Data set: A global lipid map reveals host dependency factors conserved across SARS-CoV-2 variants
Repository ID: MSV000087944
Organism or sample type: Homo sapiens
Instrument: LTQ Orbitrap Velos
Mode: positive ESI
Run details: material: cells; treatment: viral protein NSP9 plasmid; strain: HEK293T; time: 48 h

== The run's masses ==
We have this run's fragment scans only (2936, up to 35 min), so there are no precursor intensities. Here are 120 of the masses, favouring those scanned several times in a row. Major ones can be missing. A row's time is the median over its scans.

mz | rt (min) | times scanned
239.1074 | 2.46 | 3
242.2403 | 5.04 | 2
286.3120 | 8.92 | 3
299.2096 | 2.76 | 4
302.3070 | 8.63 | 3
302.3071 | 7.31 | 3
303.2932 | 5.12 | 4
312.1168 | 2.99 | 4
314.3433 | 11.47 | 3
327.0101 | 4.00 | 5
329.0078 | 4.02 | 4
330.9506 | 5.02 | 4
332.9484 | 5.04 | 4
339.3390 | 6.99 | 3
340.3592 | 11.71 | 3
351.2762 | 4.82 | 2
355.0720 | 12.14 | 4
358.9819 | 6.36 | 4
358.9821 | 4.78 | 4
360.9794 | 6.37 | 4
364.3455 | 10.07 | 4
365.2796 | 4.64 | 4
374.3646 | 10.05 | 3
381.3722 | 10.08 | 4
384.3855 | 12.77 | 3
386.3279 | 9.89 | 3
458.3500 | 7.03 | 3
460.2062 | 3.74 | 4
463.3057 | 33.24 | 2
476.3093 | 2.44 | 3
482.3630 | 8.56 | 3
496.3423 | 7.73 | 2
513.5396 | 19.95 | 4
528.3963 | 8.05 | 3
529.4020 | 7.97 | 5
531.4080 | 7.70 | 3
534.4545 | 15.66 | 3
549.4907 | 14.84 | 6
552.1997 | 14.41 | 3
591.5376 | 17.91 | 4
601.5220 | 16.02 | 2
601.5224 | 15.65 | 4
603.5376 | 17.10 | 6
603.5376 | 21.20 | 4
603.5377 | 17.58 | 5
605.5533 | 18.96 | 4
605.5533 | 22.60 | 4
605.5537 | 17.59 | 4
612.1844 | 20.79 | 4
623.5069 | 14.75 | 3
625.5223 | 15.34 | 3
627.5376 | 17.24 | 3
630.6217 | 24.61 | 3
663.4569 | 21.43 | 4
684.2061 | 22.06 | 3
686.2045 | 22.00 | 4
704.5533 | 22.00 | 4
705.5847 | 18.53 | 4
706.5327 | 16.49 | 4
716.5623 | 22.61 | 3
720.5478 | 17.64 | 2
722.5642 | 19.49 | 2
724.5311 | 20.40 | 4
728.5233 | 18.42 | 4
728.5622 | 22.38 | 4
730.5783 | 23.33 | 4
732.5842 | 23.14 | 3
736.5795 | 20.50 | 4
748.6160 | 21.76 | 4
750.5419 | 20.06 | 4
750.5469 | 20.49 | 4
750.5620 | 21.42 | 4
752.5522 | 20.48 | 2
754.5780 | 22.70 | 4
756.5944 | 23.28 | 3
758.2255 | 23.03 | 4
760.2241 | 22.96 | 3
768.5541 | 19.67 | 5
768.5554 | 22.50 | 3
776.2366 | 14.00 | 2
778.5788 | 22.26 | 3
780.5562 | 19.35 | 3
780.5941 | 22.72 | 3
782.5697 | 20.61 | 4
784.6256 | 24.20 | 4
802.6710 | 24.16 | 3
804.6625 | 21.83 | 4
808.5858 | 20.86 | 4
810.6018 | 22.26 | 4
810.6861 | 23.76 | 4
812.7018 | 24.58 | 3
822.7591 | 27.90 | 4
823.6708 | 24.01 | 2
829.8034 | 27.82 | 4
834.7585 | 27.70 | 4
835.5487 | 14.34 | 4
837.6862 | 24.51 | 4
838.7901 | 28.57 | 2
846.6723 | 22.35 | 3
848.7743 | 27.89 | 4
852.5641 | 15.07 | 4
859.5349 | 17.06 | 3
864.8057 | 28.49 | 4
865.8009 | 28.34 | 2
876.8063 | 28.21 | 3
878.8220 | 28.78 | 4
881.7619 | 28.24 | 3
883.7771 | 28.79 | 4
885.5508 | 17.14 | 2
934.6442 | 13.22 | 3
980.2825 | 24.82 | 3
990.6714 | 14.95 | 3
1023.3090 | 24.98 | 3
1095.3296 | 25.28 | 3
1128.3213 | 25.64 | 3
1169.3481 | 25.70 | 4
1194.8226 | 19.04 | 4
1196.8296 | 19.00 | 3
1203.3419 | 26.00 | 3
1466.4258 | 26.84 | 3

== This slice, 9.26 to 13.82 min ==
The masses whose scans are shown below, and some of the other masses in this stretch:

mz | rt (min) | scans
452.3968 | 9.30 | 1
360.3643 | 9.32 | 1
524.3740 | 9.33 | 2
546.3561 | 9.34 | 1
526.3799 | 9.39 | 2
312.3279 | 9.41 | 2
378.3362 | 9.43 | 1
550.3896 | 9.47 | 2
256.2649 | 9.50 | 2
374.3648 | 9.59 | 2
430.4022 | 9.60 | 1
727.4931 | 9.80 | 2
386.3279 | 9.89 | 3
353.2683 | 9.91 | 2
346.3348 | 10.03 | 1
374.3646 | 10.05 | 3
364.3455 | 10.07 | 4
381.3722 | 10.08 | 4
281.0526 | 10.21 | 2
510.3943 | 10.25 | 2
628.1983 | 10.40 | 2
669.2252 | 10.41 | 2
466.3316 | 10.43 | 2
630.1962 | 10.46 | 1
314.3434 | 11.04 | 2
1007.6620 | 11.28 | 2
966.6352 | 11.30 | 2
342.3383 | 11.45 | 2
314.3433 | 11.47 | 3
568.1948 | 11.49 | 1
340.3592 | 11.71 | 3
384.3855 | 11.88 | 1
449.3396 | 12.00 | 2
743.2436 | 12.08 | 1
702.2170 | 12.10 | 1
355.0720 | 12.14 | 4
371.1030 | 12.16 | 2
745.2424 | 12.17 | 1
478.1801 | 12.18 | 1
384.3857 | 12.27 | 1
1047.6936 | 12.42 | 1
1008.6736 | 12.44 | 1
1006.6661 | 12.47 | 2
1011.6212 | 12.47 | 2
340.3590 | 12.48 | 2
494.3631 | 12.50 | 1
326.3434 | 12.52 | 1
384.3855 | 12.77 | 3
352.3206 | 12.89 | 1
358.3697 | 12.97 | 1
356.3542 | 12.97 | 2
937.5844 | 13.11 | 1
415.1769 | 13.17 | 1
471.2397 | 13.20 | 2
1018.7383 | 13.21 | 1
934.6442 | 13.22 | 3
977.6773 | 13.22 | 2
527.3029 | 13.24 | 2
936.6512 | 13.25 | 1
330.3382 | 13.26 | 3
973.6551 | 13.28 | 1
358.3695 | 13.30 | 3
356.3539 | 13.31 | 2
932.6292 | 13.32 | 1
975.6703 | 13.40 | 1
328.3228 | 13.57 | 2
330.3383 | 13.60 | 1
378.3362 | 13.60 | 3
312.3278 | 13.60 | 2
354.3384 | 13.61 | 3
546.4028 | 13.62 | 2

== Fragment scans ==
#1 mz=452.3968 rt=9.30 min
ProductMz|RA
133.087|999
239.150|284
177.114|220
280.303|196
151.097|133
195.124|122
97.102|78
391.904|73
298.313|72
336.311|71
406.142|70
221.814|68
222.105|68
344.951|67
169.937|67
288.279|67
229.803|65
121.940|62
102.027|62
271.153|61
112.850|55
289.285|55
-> [M+NH4]+ of C24H50O6; a weak lead is CCCCCCCCCCCCCCOCCOCCOCCOCCOCCO or something close to it. Class: Organooxygen compounds.

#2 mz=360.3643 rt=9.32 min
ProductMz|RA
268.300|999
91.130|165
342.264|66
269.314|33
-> Composition C25H46N+; not identified further.

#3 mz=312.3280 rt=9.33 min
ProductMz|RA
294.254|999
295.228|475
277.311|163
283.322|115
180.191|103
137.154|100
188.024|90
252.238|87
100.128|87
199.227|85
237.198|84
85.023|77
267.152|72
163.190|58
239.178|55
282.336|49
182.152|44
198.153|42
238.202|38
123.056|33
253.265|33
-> Tentative composition C20H42NO+. This scan alone may not settle the call. Much of the strong signal is not assigned to this ion.

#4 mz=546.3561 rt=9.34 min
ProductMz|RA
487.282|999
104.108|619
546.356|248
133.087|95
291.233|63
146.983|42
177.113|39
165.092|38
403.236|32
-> Losses from the precursor: C3H9N to 487.282. Likely the lipid LPC 18:0 (C26H54NO7P, [M+Na]+).

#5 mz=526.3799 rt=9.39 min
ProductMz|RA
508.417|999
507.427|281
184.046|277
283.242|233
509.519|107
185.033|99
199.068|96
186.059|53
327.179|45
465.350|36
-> Tentative composition C26H55NO7P+. The selected precursor is its M+2 isotope peak.

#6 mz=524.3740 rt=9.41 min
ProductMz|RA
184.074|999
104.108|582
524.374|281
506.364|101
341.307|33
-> Elutes with scan 4, and together they fit one molecule, C26H54NO7P, as [M+Na]+ there and [M+H]+ here. Peaks explained: 184.074 C5H15NO4P+, 104.108 C5H14NO+. Fragments are those of a lysophosphatidylcholine. Mass fits LPC 18:0, C26H54NO7P, as [M+H]+. Branching and the place of the chain on the backbone are not determined.

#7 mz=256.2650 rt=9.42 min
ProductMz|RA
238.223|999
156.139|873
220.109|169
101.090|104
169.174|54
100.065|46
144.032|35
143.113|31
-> Tentative composition C16H34NO+. Much of the strong signal is not assigned to this ion.

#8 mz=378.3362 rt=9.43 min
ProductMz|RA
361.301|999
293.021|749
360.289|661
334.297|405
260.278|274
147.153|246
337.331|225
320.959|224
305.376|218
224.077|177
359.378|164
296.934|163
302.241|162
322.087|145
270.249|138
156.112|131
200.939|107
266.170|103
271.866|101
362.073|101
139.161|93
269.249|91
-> Tentative composition C22H45NNaO2+. This ion alone may not settle the call. Much of the strong signal is not assigned to this ion.

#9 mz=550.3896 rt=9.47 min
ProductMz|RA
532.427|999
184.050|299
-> Tentative composition C28H57NO7P+. Much of the strong signal is not assigned to this ion.

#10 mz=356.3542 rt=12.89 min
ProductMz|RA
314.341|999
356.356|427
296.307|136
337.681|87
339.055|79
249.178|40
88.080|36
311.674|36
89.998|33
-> Tentative composition C22H46NO2+.

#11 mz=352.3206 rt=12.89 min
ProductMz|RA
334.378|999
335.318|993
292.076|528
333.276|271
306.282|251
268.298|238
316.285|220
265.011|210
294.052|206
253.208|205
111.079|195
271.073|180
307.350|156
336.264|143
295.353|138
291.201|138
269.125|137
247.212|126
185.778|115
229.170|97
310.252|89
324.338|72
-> Tentative composition C20H43NNaO2+. This ion alone may not settle the call. Much of the strong signal is not assigned to this ion.

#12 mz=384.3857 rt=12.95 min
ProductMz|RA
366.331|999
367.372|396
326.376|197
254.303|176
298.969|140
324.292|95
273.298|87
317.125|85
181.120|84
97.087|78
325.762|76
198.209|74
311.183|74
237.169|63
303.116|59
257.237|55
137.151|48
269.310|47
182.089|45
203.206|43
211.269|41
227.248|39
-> Tentative composition C24H50NO2+. Much of the strong signal is not assigned to this ion.

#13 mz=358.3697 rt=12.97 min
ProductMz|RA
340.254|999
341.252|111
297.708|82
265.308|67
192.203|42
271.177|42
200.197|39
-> Composition C22H48NO2+; not identified further. Much of the strong signal is not assigned to this ion.

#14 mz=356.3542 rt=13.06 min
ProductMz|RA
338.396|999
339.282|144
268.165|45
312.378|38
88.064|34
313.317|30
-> Composition C22H46NO2+; not identified further. Much of the strong signal is not assigned to this ion.

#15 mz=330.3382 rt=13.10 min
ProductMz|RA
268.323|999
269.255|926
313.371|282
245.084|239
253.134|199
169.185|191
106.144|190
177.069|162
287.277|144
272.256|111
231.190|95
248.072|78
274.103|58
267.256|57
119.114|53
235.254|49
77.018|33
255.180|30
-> Tentative composition C20H44NO2+. Much of the strong signal is not assigned to this ion.

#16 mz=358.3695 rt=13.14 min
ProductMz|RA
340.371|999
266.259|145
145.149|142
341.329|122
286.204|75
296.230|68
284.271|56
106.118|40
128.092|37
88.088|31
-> Tentative composition C22H48NO2+.

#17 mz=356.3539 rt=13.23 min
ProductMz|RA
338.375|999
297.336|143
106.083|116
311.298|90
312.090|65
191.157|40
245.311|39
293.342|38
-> Composition C22H46NO2+; not identified further. Much of the strong signal is not assigned to this ion.

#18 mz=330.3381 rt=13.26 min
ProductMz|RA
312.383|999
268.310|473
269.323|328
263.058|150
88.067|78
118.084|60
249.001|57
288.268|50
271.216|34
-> Tentative composition C20H44NO2+. This scan alone may not settle the call. Much of the strong signal is not assigned to this ion.

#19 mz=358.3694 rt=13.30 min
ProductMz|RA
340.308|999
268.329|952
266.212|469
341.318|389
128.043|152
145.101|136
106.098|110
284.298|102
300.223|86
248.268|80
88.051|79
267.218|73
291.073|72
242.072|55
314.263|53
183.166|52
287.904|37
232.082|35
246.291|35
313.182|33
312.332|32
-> Tentative composition C22H48NO2+.

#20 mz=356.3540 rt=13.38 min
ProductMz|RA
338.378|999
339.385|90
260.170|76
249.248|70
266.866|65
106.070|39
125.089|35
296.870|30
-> Tentative composition C22H46NO2+. Much of the strong signal is not assigned to this ion.

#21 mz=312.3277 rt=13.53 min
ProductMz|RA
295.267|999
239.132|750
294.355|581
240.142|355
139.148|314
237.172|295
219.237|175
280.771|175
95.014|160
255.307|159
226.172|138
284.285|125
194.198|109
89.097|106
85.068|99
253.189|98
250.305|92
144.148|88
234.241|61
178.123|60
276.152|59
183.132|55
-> Tentative composition C20H42NO+. Much of the strong signal is not assigned to this ion.

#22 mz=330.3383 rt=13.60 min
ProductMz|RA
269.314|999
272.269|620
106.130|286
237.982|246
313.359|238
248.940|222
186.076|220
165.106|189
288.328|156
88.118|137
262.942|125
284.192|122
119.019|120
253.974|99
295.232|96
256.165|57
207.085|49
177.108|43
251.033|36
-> Losses from the precursor: C2H2O to 288.328. Tentative composition C20H44NO2+. Much of the strong signal is not assigned to this ion.

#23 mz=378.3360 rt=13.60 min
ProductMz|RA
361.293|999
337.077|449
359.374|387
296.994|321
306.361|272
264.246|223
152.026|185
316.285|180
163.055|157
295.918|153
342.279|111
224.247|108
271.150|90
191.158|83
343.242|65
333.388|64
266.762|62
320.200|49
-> Composition C22H45NNaO2+; not identified further. This ion alone may not settle the call. Much of the strong signal is not assigned to this ion.

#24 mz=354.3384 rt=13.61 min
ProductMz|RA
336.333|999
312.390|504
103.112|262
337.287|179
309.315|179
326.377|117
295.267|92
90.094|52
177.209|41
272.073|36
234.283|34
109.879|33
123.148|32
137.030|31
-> Tentative composition C22H44NO2+.

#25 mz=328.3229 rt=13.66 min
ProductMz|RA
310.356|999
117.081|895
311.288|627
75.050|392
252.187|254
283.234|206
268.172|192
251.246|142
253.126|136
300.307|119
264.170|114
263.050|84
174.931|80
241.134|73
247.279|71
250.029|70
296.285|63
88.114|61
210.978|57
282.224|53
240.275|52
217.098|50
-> Tentative composition C20H42NO2+. Much of the strong signal is not assigned to this ion.

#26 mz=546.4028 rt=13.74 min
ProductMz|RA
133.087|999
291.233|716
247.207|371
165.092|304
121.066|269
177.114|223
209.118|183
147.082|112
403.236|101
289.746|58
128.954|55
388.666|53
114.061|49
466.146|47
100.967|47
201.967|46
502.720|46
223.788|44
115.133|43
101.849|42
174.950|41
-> Fragment formulas: 291.233 C19H31O2+, 247.207 C17H27O+, 165.092 C10H13O2+, 121.066 C8H9O+. [M+NH4]+ of C29H52O8; a weak lead is CCCCCCCCCc1ccc(OCCOCCOCCOCCOCCOCCOCCO)cc1 or something close to it.
Ranked candidates for C29H52O8 [M+NH4]+:
0.21 CCCCCCCCCc1ccc(OCCOCCOCCOCCOCCOCCOCCO)cc1
0.17 CCCCCCC(C)(C)c1ccc(OCCOCCOCCOCCOCCOCCOCCO)cc1
0.62 something else

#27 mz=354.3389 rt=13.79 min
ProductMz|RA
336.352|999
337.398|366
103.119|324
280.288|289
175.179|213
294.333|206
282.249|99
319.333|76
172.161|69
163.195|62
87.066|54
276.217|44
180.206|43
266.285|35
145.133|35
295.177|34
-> Tentative composition C22H44NO2+. This scan alone may not settle the call. Much of the strong signal is not assigned to this ion.

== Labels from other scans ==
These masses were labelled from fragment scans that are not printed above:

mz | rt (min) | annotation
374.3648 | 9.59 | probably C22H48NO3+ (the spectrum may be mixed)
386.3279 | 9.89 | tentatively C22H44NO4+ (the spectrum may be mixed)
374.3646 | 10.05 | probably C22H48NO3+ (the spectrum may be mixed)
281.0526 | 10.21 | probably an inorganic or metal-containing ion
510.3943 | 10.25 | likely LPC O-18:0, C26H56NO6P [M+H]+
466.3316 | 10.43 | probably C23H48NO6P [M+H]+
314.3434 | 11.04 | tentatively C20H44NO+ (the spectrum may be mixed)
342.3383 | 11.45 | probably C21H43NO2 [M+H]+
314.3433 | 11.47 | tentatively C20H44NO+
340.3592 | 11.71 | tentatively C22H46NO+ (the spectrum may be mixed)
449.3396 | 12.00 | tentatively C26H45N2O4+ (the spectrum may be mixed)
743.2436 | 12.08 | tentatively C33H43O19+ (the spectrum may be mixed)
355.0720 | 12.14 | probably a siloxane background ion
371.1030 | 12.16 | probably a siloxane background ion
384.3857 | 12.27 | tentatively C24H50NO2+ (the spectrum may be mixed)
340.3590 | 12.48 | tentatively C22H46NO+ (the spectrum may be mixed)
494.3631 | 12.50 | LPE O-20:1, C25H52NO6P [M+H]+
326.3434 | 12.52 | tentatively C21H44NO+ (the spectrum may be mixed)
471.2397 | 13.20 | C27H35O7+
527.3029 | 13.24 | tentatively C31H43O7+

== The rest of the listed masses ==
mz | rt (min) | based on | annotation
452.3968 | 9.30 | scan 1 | tentatively CCCCCCCCCCCCCCOCCOCCOCCOCCOCCO or an isomer, C24H50O6 [M+NH4]+, usually a lab contaminant
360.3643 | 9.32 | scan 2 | probably C25H46N+
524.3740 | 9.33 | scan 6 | LPC 18:0, C26H54NO7P [M+H]+
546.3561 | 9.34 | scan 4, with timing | probably [M+Na]+ of the molecule that gives 524.3740 (LPC 18:0)
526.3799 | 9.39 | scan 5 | perhaps an isotope peak of C26H55NO7P+
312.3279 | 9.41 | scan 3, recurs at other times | tentatively C20H42NO+ (the spectrum may be mixed) (perhaps background, or a peak's tail)
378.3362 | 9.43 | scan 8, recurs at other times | tentatively C22H45NNaO2+ (the spectrum may be mixed) (perhaps background, or a peak's tail)
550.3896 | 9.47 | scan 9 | tentatively C28H57NO7P+ (the spectrum may be mixed)
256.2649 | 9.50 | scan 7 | tentatively C16H34NO+ (the spectrum may be mixed)
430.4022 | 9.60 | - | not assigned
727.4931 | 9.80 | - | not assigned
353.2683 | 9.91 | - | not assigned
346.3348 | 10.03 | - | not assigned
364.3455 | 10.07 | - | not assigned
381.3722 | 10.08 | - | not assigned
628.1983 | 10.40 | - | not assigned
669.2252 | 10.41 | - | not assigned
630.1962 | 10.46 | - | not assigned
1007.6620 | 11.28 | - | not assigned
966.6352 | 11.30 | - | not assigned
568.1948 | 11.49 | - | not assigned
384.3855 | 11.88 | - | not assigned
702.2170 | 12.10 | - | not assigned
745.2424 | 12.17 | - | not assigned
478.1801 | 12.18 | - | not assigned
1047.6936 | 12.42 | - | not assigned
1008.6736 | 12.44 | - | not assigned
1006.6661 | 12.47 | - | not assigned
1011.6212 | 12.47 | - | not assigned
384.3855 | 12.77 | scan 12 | tentatively C24H50NO2+ (the spectrum may be mixed)
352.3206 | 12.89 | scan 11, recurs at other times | tentatively C20H43NNaO2+ (the spectrum may be mixed) (perhaps background, or a peak's tail)
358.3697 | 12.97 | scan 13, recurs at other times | probably C22H48NO2+ (the spectrum may be mixed) (perhaps background, or a peak's tail)
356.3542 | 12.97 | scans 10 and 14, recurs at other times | tentatively C22H46NO2+ (perhaps background, or a peak's tail)
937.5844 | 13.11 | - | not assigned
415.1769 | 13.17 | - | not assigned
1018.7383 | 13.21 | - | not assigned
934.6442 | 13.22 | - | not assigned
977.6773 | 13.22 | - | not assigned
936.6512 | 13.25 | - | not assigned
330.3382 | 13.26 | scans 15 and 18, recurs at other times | tentatively C20H44NO2+ (the spectrum may be mixed) (perhaps background, or a peak's tail)
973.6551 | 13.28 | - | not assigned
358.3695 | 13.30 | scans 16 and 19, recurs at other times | tentatively C22H48NO2+ (perhaps background, or a peak's tail)
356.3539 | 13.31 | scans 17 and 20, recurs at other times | probably C22H46NO2+ (the spectrum may be mixed) (perhaps background, or a peak's tail)
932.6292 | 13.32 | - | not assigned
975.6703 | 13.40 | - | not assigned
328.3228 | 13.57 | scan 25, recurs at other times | tentatively C20H42NO2+ (the spectrum may be mixed) (perhaps background, or a peak's tail)
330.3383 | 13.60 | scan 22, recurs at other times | tentatively C20H44NO2+ (the spectrum may be mixed) (perhaps background, or a peak's tail)
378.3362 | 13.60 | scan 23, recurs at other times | probably C22H45NNaO2+ (the spectrum may be mixed) (perhaps background, or a peak's tail)
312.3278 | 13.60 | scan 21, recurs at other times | tentatively C20H42NO+ (the spectrum may be mixed) (perhaps background, or a peak's tail)
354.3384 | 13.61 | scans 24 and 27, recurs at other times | tentatively C22H44NO2+ (perhaps background, or a peak's tail)
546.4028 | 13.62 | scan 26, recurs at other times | tentatively CCCCCCCCCc1ccc(OCCOCCOCCOCCOCCOCCOCCO)cc1 or an isomer, C29H52O8 [M+NH4]+, usually a lab contaminant (perhaps background, or a peak's tail)

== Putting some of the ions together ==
- At 9.33 min, 2 masses probably come from one molecule, LPC 18:0 (C26H54NO7P): 524.3740 [M+H]+ and 546.3561 [M+Na]+.